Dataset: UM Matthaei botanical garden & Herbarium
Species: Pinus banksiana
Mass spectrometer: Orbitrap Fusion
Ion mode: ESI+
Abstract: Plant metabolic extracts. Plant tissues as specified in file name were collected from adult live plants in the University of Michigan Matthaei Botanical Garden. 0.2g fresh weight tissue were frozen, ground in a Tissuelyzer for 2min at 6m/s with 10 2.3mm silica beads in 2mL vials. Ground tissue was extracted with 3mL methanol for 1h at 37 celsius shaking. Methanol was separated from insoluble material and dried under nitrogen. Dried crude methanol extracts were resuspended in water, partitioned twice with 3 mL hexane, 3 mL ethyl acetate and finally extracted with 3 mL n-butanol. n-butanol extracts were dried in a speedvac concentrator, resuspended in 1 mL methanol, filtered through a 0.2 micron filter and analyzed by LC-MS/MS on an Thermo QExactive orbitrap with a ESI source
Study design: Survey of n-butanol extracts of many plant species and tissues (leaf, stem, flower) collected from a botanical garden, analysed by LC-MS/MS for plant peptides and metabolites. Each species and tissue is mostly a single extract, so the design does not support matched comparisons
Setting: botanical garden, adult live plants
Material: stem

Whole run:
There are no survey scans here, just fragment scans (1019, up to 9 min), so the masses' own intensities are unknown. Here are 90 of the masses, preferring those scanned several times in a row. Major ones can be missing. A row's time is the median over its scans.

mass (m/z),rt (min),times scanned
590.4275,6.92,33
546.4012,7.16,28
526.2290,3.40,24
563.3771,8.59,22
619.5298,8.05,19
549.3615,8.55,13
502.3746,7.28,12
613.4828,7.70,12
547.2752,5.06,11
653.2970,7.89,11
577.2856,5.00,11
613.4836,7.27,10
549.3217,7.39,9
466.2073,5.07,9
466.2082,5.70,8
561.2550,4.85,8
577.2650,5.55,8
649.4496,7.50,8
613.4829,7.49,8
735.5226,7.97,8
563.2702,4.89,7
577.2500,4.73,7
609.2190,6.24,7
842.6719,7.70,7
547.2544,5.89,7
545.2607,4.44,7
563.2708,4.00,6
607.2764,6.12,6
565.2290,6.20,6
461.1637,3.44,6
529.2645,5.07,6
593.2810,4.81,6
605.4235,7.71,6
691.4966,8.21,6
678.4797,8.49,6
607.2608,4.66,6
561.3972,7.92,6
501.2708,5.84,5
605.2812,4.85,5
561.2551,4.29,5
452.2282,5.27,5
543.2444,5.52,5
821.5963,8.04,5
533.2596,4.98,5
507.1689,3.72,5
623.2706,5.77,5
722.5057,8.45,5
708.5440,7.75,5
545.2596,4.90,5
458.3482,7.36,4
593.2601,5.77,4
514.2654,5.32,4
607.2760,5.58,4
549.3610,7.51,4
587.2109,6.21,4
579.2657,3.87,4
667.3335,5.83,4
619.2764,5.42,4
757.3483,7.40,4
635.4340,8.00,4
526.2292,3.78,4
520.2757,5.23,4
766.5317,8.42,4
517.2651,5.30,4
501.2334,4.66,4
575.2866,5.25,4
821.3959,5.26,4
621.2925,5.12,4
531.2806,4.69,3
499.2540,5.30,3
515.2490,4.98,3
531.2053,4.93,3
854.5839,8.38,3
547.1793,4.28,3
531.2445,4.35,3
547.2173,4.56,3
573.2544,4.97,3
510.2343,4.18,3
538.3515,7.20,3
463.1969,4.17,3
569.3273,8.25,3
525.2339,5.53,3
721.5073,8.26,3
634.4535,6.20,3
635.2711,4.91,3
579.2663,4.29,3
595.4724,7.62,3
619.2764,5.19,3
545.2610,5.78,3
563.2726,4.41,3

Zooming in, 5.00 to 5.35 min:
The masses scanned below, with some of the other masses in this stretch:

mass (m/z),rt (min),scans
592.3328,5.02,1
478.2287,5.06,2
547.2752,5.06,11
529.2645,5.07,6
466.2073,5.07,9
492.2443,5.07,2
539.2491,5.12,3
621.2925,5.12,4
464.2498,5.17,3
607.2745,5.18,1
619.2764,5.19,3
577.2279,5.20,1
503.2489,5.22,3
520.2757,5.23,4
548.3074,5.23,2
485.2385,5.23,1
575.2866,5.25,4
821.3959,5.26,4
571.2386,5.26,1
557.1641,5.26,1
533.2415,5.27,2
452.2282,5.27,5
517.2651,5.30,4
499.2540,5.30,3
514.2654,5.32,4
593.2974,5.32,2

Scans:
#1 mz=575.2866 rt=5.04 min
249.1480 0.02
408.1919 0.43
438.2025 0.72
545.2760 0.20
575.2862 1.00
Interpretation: Ion formula probably C32H39N4O6+. (p = 0.63).
Fragment ions:
  575.2862: C32H39N4O6+ (precursor)
  545.2760: C31H37N4O5+ (CH2O lost)
  438.2025: C24H28N3O5+ (C8H11NO lost)
  408.1919: C23H26N3O4+ (C9H13NO2 lost)

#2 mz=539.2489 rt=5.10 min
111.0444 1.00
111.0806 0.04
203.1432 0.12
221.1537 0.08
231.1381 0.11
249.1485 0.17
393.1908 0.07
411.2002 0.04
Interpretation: Composition C27H39O11+; not identified further. (p = 0.96).
Fragment ions:
  411.2002: C21H31O8+ (C6H8O3 lost)
  393.1908: C21H29O7+ (C6H10O4 lost)
  249.1485: C15H21O3+
  231.1381: C15H19O2+
  221.1537: C14H21O2+
  203.1432: C14H19O+
  111.0806: C7H11O+
  111.0444: C6H7O2+

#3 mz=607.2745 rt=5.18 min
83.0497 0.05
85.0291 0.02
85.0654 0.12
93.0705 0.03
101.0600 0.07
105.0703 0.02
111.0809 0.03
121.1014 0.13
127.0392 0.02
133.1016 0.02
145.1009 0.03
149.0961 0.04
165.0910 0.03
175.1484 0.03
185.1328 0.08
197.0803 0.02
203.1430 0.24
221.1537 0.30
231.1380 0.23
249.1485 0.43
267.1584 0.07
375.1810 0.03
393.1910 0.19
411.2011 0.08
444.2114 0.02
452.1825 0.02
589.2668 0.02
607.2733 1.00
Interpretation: Ion formula probably C31H43O12+. (p = 0.79).
Fragment ions:
  607.2733: C31H43O12+ (precursor)
  589.2668: C31H41O11+ (H2O lost)
  411.2011: C21H31O8+ (C10H12O4 lost)
  393.1910: C21H29O7+
  375.1810: C21H27O6+
  267.1584: C15H23O4+
  249.1485: C15H21O3+
  231.1380: C15H19O2+
  221.1537: C14H21O2+
  203.1430: C14H19O+
  197.0803: C10H13O4+
  185.1328: C14H17+
  175.1484: C13H19+
  165.0910: C10H13O2+
  149.0961: C10H13O+
  145.1009: C11H13+
  133.1016: C10H13+
  127.0392: C6H7O3+
  121.1014: C9H13+
  111.0809: C7H11O+
  105.0703: C8H9+
  101.0600: C5H9O2+
  93.0705: C7H9+
  85.0654: C5H9O+
  85.0291: C4H5O2+
  83.0497: C5H7O+

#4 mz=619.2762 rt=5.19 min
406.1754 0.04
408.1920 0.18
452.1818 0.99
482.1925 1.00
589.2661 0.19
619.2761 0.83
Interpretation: Ion C33H39N4O8+, likely [M+H]+ of C33H38N4O8; structure open. (p = 0.75).
Fragment ions:
  619.2761: C33H39N4O8+ (precursor)
  589.2661: C32H37N4O7+ (CH2O lost)
  482.1925: C25H28N3O7+ (C8H11NO lost)
  452.1818: C24H26N3O6+ (C9H13NO2 lost)
  408.1920: C23H26N3O4+

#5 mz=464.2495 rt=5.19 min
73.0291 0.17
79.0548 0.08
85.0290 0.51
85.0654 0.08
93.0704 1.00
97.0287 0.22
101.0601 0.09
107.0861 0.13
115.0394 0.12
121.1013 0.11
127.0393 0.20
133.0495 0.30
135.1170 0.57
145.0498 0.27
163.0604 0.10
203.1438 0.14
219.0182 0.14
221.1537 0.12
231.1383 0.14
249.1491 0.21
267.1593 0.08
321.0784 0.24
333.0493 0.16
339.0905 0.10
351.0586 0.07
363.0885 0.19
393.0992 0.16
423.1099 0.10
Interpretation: C21H34O10, [M+NH4]+: [(1S,5R)-6,6-Dimethylbicyclo[3.1.1]hept-2-en-2-yl]methyl 6-O-alpha-L-arabinopyranosyl-beta-D-glucopyranoside or an isomer (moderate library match). CC1(C)C2CC=C(COC3OC(COC4OCC(O)C(O)C4O)C(O)C(O)C3O)C1C2.
Fragment ions:
  267.1593: C15H23O4+ (C6H15NO6 lost)
  249.1491: C15H21O3+
  231.1383: C15H19O2+
  163.0604: C6H11O5+
  145.0498: C6H9O4+
  135.1170: C10H15+
  133.0495: C5H9O4+
  127.0393: C6H7O3+
  115.0394: C5H7O3+
  107.0861: C8H11+
  97.0287: C5H5O2+
  93.0704: C7H9+
  85.0290: C4H5O2+
  79.0548: C6H7+
  73.0291: C3H5O2+

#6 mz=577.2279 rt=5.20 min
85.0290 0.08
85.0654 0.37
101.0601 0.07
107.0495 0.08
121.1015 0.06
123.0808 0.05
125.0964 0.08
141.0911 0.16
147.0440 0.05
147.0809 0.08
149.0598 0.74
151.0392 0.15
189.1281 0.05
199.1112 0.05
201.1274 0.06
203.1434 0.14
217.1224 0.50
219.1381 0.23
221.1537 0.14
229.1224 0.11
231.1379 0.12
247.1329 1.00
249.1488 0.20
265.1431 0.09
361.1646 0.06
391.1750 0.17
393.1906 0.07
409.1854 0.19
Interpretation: Ion C29H37O12+, likely [M+H]+ of C29H36O12; structure open. (p = 0.74).
Fragment ions:
  409.1854: C21H29O8+ (C8H8O4 lost)
  393.1906: C21H29O7+ (C8H8O5 lost)
  391.1750: C21H27O7+ (C8H10O5 lost)
  361.1646: C20H25O6+
  265.1431: C15H21O4+
  249.1488: C15H21O3+
  247.1329: C15H19O3+
  231.1379: C15H19O2+
  229.1224: C15H17O2+
  221.1537: C14H21O2+
  219.1381: C14H19O2+
  217.1224: C14H17O2+
  203.1434: C14H19O+
  201.1274: C14H17O+
  199.1112: C14H15O+
  189.1281: C13H17O+
  151.0392: C8H7O3+
  149.0598: C9H9O2+
  147.0809: C10H11O+
  147.0440: C9H7O2+
  141.0911: C8H13O2+
  125.0964: C8H13O+
  123.0808: C8H11O+
  121.1015: C9H13+
  107.0495: C7H7O+
  101.0601: C5H9O2+
  85.0654: C5H9O+
  85.0290: C4H5O2+

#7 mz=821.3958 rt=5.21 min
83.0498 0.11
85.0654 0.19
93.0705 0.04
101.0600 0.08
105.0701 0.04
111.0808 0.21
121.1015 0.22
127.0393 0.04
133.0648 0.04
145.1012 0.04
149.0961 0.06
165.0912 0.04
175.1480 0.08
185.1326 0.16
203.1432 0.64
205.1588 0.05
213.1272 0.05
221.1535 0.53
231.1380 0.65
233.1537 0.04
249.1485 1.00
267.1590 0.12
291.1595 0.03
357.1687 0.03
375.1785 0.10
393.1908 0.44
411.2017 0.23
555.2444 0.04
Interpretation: Ion formula probably C42H61O16+. This scan alone may not settle the call. (p = 0.71).
Fragment ions:
  411.2017: C21H31O8+
  393.1908: C21H29O7+
  267.1590: C15H23O4+
  249.1485: C15H21O3+
  233.1537: C15H21O2+
  231.1380: C15H19O2+
  221.1535: C14H21O2+
  213.1272: C15H17O+
  205.1588: C14H21O+
  203.1432: C14H19O+
  185.1326: C14H17+
  175.1480: C13H19+
  149.0961: C10H13O+
  133.0648: C9H9O+
  127.0393: C6H7O3+
  121.1015: C9H13+
  111.0808: C7H11O+
  105.0701: C8H9+
  101.0600: C5H9O2+
  85.0654: C5H9O+
  83.0498: C5H7O+

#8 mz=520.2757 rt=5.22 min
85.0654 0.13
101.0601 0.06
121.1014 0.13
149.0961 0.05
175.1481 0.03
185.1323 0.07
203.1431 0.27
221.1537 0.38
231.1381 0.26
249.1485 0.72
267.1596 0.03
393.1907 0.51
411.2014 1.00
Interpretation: Ion C24H42NO11+, likely [M+NH4]+ of C24H38O11; structure open. (p = 0.99).
Fragment ions:
  411.2014: C21H31O8+
  393.1907: C21H29O7+
  249.1485: C15H21O3+
  231.1381: C15H19O2+
  221.1537: C14H21O2+
  203.1431: C14H19O+
  185.1323: C14H17+
  149.0961: C10H13O+
  121.1014: C9H13+
  101.0601: C5H9O2+
  85.0654: C5H9O+

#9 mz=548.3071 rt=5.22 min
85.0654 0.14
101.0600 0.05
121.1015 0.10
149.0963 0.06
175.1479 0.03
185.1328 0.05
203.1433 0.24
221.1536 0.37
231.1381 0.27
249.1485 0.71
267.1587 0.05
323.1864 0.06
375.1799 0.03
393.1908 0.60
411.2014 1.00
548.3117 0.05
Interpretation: Ion C26H46NO11+, likely [M+NH4]+ of C26H42O11; structure open. (p = 0.97).
Fragment ions:
  548.3117: C26H46NO11+ (precursor)
  323.1864: C18H27O5+
  267.1587: C15H23O4+
  249.1485: C15H21O3+
  231.1381: C15H19O2+
  221.1536: C14H21O2+
  203.1433: C14H19O+
  185.1328: C14H17+
  149.0963: C10H13O+
  121.1015: C9H13+
  101.0600: C5H9O2+
  85.0654: C5H9O+

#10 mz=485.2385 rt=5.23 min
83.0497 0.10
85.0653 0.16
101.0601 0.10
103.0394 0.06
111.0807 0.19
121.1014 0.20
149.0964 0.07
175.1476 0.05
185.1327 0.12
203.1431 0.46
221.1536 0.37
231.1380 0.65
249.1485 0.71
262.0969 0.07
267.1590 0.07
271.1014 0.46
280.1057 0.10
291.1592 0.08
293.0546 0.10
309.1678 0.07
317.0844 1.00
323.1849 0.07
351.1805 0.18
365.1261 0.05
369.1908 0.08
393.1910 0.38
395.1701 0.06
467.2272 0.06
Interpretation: Ion formula probably C24H37O10+. (p = 0.68).
Fragment ions:
  467.2272: C24H35O9+ (H2O lost)
  395.1701: C20H27O8+ (C4H10O2 lost)
  393.1910: C21H29O7+ (C3H8O3 lost)
  369.1908: C19H29O7+ (C5H8O3 lost)
  351.1805: C19H27O6+ (C5H10O4 lost)
  323.1849: C18H27O5+ (C6H10O5 lost)
  291.1592: C17H23O4+ (C7H14O6 lost)
  271.1014: C9H19O9+
  267.1590: C15H23O4+
  249.1485: C15H21O3+
  231.1380: C15H19O2+
  221.1536: C14H21O2+
  203.1431: C14H19O+
  185.1327: C14H17+
  175.1476: C13H19+
  149.0964: C10H13O+
  121.1014: C9H13+
  111.0807: C7H11O+
  103.0394: C4H7O3+
  101.0601: C5H9O2+
  85.0653: C5H9O+
  83.0497: C5H7O+

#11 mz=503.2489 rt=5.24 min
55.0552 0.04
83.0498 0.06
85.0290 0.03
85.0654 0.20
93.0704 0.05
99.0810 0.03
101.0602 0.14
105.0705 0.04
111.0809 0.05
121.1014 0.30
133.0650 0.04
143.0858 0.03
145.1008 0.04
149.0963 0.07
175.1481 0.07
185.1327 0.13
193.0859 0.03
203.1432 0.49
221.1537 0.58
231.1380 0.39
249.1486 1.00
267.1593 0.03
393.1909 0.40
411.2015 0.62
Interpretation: Appears at about the same time as scan 8, and the two masses fit one molecule, C24H38O11, as [M+NH4]+ there and [M+H]+ here. The ion is then C24H39O11+.
Fragment ions:
  411.2015: C21H31O8+ (C3H8O3 lost)
  393.1909: C21H29O7+
  249.1486: C15H21O3+
  231.1380: C15H19O2+
  221.1537: C14H21O2+
  203.1432: C14H19O+
  185.1327: C14H17+
  175.1481: C13H19+
  149.0963: C10H13O+
  145.1008: C11H13+
  133.0650: C9H9O+
  121.1014: C9H13+
  111.0809: C7H11O+
  101.0602: C5H9O2+
  93.0704: C7H9+
  85.0654: C5H9O+
  83.0498: C5H7O+

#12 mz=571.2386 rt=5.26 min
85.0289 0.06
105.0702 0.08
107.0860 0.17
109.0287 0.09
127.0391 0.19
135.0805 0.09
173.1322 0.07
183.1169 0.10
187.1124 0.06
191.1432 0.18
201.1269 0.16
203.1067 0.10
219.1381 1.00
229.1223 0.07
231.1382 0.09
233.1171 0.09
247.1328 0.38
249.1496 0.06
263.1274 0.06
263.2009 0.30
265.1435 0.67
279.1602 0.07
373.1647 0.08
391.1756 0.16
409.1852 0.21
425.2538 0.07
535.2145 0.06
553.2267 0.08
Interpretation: Composition C27H39O13+; not identified further. (p = 0.98).
Fragment ions:
  553.2267: C27H37O12+ (H2O lost)
  425.2538: C23H37O7+ (C4H2O6 lost)
  409.1852: C21H29O8+ (C6H10O5 lost)
  391.1756: C21H27O7+ (C6H12O6 lost)
  373.1647: C21H25O6+ (C6H14O7 lost)
  279.1602: C16H23O4+
  265.1435: C15H21O4+
  263.2009: C17H27O2+
  263.1274: C15H19O4+
  249.1496: C15H21O3+
  247.1328: C15H19O3+
  233.1171: C14H17O3+
  231.1382: C15H19O2+
  229.1223: C15H17O2+
  219.1381: C14H19O2+
  203.1067: C13H15O2+
  201.1269: C14H17O+
  191.1432: C13H19O+
  187.1124: C13H15O+
  183.1169: C14H15+
  173.1322: C13H17+
  135.0805: C9H11O+
  127.0391: C6H7O3+
  109.0287: C6H5O2+
  107.0860: C8H11+
  105.0702: C8H9+
  85.0289: C4H5O2+

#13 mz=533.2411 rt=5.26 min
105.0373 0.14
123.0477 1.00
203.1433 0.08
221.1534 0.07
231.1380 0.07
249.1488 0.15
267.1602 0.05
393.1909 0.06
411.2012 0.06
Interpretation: Ranked ion formulas (unconfirmed): C25H41O10S+, score 0.70. Assuming C25H41O10S+: peaks explained: 411.2012 C21H31O8+, 393.1909 C21H29O7+, 267.1602 C15H23O4+, 249.1488 C15H21O3+, 231.1380 C15H19O2+, 221.1534 C14H21O2+, 203.1433 C14H19O+, 123.0477 C4H11O2S+, 105.0373 C4H9OS+.

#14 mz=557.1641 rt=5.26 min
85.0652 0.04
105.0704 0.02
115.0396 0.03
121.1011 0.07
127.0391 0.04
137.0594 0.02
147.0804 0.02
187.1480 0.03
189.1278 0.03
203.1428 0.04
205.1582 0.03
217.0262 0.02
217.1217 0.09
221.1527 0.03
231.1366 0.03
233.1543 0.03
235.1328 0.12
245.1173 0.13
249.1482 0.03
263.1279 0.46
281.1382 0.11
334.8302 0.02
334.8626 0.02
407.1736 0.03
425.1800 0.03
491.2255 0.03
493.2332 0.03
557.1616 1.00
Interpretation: By mass alone: 127.0391 C6H7O3+, 121.1011 C9H13+, 115.0396 C5H7O3+, 85.0652 C5H9O+. Ranked ion formulas (unconfirmed): C26H30NaO12+, score 0.18.

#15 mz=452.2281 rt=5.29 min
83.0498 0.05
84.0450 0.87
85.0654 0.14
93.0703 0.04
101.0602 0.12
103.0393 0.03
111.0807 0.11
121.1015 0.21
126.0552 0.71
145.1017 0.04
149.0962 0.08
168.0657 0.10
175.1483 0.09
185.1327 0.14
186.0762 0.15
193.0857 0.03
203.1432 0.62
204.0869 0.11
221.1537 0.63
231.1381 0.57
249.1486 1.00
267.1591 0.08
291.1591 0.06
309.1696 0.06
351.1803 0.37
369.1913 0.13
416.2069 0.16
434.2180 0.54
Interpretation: Composition C23H34NO8+; not identified further. (p = 0.98).
Fragment ions:
  434.2180: C23H32NO7+ (H2O lost)
  416.2069: C23H30NO6+ (2 H2O lost)
  369.1913: C19H29O7+ (C4H5NO lost)
  351.1803: C19H27O6+ (C4H7NO2 lost)
  309.1696: C17H25O5+ (C6H9NO3 lost)
  291.1591: C17H23O4+ (C6H11NO4 lost)
  267.1591: C15H23O4+ (C8H11NO4 lost)
  249.1486: C15H21O3+
  231.1381: C15H19O2+
  221.1537: C14H21O2+
  204.0869: C8H14NO5+
  203.1432: C14H19O+
  186.0762: C8H12NO4+
  185.1327: C14H17+
  175.1483: C13H19+
  168.0657: C8H10NO3+
  149.0962: C10H13O+
  145.1017: C11H13+
  126.0552: C6H8NO2+
  121.1015: C9H13+
  111.0807: C7H11O+
  101.0602: C5H9O2+
  85.0654: C5H9O+
  84.0450: C4H6NO+
  83.0498: C5H7O+

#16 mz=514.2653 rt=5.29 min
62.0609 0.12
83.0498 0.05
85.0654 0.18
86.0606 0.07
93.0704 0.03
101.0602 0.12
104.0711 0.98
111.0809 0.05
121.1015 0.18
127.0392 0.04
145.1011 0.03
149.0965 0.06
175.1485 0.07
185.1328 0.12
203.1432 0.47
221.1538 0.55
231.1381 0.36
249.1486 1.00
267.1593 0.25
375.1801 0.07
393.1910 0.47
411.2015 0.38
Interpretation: Composition C25H40NO10+; not identified further. (p = 0.93).
Fragment ions:
  411.2015: C21H31O8+ (C4H9NO2 lost)
  393.1910: C21H29O7+ (C4H11NO3 lost)
  267.1593: C15H23O4+
  249.1486: C15H21O3+
  231.1381: C15H19O2+
  221.1538: C14H21O2+
  203.1432: C14H19O+
  185.1328: C14H17+
  175.1485: C13H19+
  149.0965: C10H13O+
  127.0392: C6H7O3+
  121.1015: C9H13+
  111.0809: C7H11O+
  104.0711: C4H10NO2+
  101.0602: C5H9O2+
  86.0606: C4H8NO+
  85.0654: C5H9O+
  83.0498: C5H7O+
  62.0609: C2H8NO+

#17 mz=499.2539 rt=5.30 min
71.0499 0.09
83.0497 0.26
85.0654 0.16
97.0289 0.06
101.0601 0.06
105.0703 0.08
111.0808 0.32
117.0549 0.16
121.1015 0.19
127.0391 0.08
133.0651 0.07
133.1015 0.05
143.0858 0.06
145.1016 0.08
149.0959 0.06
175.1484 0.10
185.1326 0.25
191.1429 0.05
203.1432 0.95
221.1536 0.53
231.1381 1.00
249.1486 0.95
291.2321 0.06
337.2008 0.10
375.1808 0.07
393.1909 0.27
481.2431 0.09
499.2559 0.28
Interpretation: Composition C25H39O10+; not identified further. (p = 0.98).
Fragment ions:
  499.2559: C25H39O10+ (precursor)
  481.2431: C25H37O9+ (H2O lost)
  393.1909: C21H29O7+ (C4H10O3 lost)
  337.2008: C19H29O5+ (C6H10O5 lost)
  291.2321: C19H31O2+
  249.1486: C15H21O3+
  231.1381: C15H19O2+
  221.1536: C14H21O2+
  203.1432: C14H19O+
  191.1429: C13H19O+
  185.1326: C14H17+
  175.1484: C13H19+
  149.0959: C10H13O+
  145.1016: C11H13+
  143.0858: C11H11+
  133.1015: C10H13+
  133.0651: C9H9O+
  127.0391: C6H7O3+
  121.1015: C9H13+
  117.0549: C5H9O3+
  111.0808: C7H11O+
  105.0703: C8H9+
  101.0601: C5H9O2+
  97.0289: C5H5O2+
  85.0654: C5H9O+
  83.0497: C5H7O+
  71.0499: C4H7O+

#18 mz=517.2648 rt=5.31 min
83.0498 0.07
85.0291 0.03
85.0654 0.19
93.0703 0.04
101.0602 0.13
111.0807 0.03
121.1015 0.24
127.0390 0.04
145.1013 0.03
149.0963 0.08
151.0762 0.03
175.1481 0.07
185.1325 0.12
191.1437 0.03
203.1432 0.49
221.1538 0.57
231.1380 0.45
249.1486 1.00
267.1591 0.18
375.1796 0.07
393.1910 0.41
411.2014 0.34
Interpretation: Ion C25H41O11+, likely [M+H]+ of C25H40O11; structure open. (p = 0.77).
Fragment ions:
  411.2014: C21H31O8+ (C4H10O3 lost)
  267.1591: C15H23O4+
  249.1486: C15H21O3+
  231.1380: C15H19O2+
  221.1538: C14H21O2+
  203.1432: C14H19O+
  185.1325: C14H17+
  175.1481: C13H19+
  149.0963: C10H13O+
  127.0390: C6H7O3+
  121.1015: C9H13+
  101.0602: C5H9O2+
  85.0654: C5H9O+
  83.0498: C5H7O+

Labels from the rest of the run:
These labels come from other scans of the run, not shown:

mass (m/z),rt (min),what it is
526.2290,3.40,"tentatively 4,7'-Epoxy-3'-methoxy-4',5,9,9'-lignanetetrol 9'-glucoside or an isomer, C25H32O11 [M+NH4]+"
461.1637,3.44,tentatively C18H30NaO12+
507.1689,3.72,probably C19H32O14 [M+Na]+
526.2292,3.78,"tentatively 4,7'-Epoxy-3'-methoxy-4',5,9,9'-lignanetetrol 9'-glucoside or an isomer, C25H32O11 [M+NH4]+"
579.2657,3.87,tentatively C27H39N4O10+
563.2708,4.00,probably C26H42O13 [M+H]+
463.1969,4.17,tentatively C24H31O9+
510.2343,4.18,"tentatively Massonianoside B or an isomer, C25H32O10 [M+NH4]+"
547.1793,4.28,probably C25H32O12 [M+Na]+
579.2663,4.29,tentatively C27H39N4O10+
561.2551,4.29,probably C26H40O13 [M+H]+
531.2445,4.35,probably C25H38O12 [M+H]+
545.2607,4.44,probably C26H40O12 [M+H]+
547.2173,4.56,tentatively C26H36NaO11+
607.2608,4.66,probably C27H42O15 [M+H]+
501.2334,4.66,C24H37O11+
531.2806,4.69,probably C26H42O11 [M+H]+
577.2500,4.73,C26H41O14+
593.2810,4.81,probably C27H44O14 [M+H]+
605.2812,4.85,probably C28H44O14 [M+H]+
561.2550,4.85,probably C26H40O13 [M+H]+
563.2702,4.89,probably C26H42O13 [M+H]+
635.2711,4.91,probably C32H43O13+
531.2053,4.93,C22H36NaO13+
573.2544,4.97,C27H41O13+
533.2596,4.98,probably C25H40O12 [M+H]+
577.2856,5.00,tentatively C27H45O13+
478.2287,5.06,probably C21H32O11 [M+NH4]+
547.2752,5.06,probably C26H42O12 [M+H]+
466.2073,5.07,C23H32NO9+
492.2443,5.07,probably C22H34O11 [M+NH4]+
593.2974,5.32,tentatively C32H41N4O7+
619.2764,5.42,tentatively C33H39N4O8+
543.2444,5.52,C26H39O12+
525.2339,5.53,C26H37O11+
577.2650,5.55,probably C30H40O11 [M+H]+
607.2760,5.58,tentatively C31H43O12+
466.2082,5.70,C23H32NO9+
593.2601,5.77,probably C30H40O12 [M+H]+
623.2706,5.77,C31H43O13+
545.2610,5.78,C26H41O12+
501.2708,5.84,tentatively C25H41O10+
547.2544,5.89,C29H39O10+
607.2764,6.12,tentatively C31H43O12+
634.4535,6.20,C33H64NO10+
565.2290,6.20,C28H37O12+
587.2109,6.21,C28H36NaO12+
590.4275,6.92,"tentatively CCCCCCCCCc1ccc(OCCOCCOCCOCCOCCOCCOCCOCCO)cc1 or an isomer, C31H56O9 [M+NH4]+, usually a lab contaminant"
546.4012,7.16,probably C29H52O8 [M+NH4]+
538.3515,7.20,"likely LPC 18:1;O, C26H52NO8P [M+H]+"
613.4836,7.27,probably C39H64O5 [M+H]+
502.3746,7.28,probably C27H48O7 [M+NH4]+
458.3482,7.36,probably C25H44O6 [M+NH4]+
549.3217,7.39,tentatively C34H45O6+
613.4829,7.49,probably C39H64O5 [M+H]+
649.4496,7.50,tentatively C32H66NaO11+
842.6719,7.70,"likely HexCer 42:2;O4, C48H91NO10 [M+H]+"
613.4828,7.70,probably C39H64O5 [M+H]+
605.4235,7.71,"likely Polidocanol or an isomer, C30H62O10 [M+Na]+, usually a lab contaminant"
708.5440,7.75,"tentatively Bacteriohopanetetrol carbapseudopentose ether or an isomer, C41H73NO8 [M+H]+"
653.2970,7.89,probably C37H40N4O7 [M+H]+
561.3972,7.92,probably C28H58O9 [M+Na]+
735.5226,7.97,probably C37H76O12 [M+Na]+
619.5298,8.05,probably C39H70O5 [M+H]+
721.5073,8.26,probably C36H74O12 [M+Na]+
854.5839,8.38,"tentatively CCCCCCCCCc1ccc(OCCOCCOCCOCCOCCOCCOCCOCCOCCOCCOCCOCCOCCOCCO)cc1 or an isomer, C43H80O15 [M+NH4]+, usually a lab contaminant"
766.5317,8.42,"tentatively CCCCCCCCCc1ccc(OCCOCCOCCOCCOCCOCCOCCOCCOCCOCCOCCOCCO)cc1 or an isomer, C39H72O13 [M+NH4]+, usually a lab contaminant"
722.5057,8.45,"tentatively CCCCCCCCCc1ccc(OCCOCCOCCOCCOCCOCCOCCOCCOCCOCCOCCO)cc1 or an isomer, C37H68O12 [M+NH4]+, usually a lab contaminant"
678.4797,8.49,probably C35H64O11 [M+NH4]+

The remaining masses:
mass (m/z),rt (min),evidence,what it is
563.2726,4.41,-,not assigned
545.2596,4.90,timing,probably [M+H-H2O]+ of the molecule that gives 563.2702 (C26H42O13)
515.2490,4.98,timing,probably [M+H-H2O]+ of the molecule that gives 533.2596 (C25H40O12)
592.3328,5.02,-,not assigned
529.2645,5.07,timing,probably [M+H-H2O]+ of the molecule that gives 547.2752 (C26H42O12)
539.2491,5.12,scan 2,C27H39O11+
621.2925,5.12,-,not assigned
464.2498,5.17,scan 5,"tentatively [(1S,5R)-6,6-Dimethylbicyclo[3.1.1]hept-2-en-2-yl]methyl 6-O-alpha-L-arabinopyranosyl-beta-D-glucopyranoside or an isomer, C21H34O10 [M+NH4]+"
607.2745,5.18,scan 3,tentatively C31H43O12+
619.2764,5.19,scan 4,probably C33H38N4O8 [M+H]+
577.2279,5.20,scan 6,probably C29H36O12 [M+H]+
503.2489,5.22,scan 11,probably C24H38O11 [M+H]+
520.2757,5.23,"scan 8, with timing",probably [M+NH4]+ of the molecule that gives 503.2489 (C24H38O11)
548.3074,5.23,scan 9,probably C26H42O11 [M+NH4]+
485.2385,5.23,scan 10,tentatively C24H37O10+
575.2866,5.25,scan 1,tentatively C32H39N4O6+
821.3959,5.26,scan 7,tentatively C42H61O16+
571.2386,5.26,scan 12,C27H39O13+
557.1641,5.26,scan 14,not assigned
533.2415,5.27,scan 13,not assigned
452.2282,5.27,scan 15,C23H34NO8+
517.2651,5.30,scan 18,probably C25H40O11 [M+H]+
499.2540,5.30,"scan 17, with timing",probably [M+H-H2O]+ of the molecule that gives 517.2651 (C25H40O11)
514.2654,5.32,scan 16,C25H40NO10+
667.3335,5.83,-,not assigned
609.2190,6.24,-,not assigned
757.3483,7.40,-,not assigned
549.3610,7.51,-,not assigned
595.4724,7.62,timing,probably [M+H-H2O]+ of the molecule that gives 613.4828 (C39H64O5)
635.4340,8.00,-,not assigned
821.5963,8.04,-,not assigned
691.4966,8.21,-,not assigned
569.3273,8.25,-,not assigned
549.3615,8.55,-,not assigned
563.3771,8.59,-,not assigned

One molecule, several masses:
- At 4.89 min, 2 masses probably come from one molecule, C26H42O13: 563.2702 [M+H]+ and 545.2596 [M+H-H2O]+.
- At 4.98 min, 2 masses probably come from one molecule, C25H40O12: 533.2596 [M+H]+ and 515.2490 [M+H-H2O]+.
- At 5.06 min, 2 masses probably come from one molecule, C26H42O12: 547.2752 [M+H]+ and 529.2645 [M+H-H2O]+.
- At 5.22 min, 2 masses probably come from one molecule, C24H38O11: 503.2489 [M+H]+ and 520.2757 [M+NH4]+.
- At 5.30 min, 2 masses probably come from one molecule, C25H40O11: 517.2651 [M+H]+ and 499.2540 [M+H-H2O]+.
- At 7.70 min, 2 masses probably come from one molecule, C39H64O5: 613.4828 [M+H]+ and 595.4724 [M+H-H2O]+.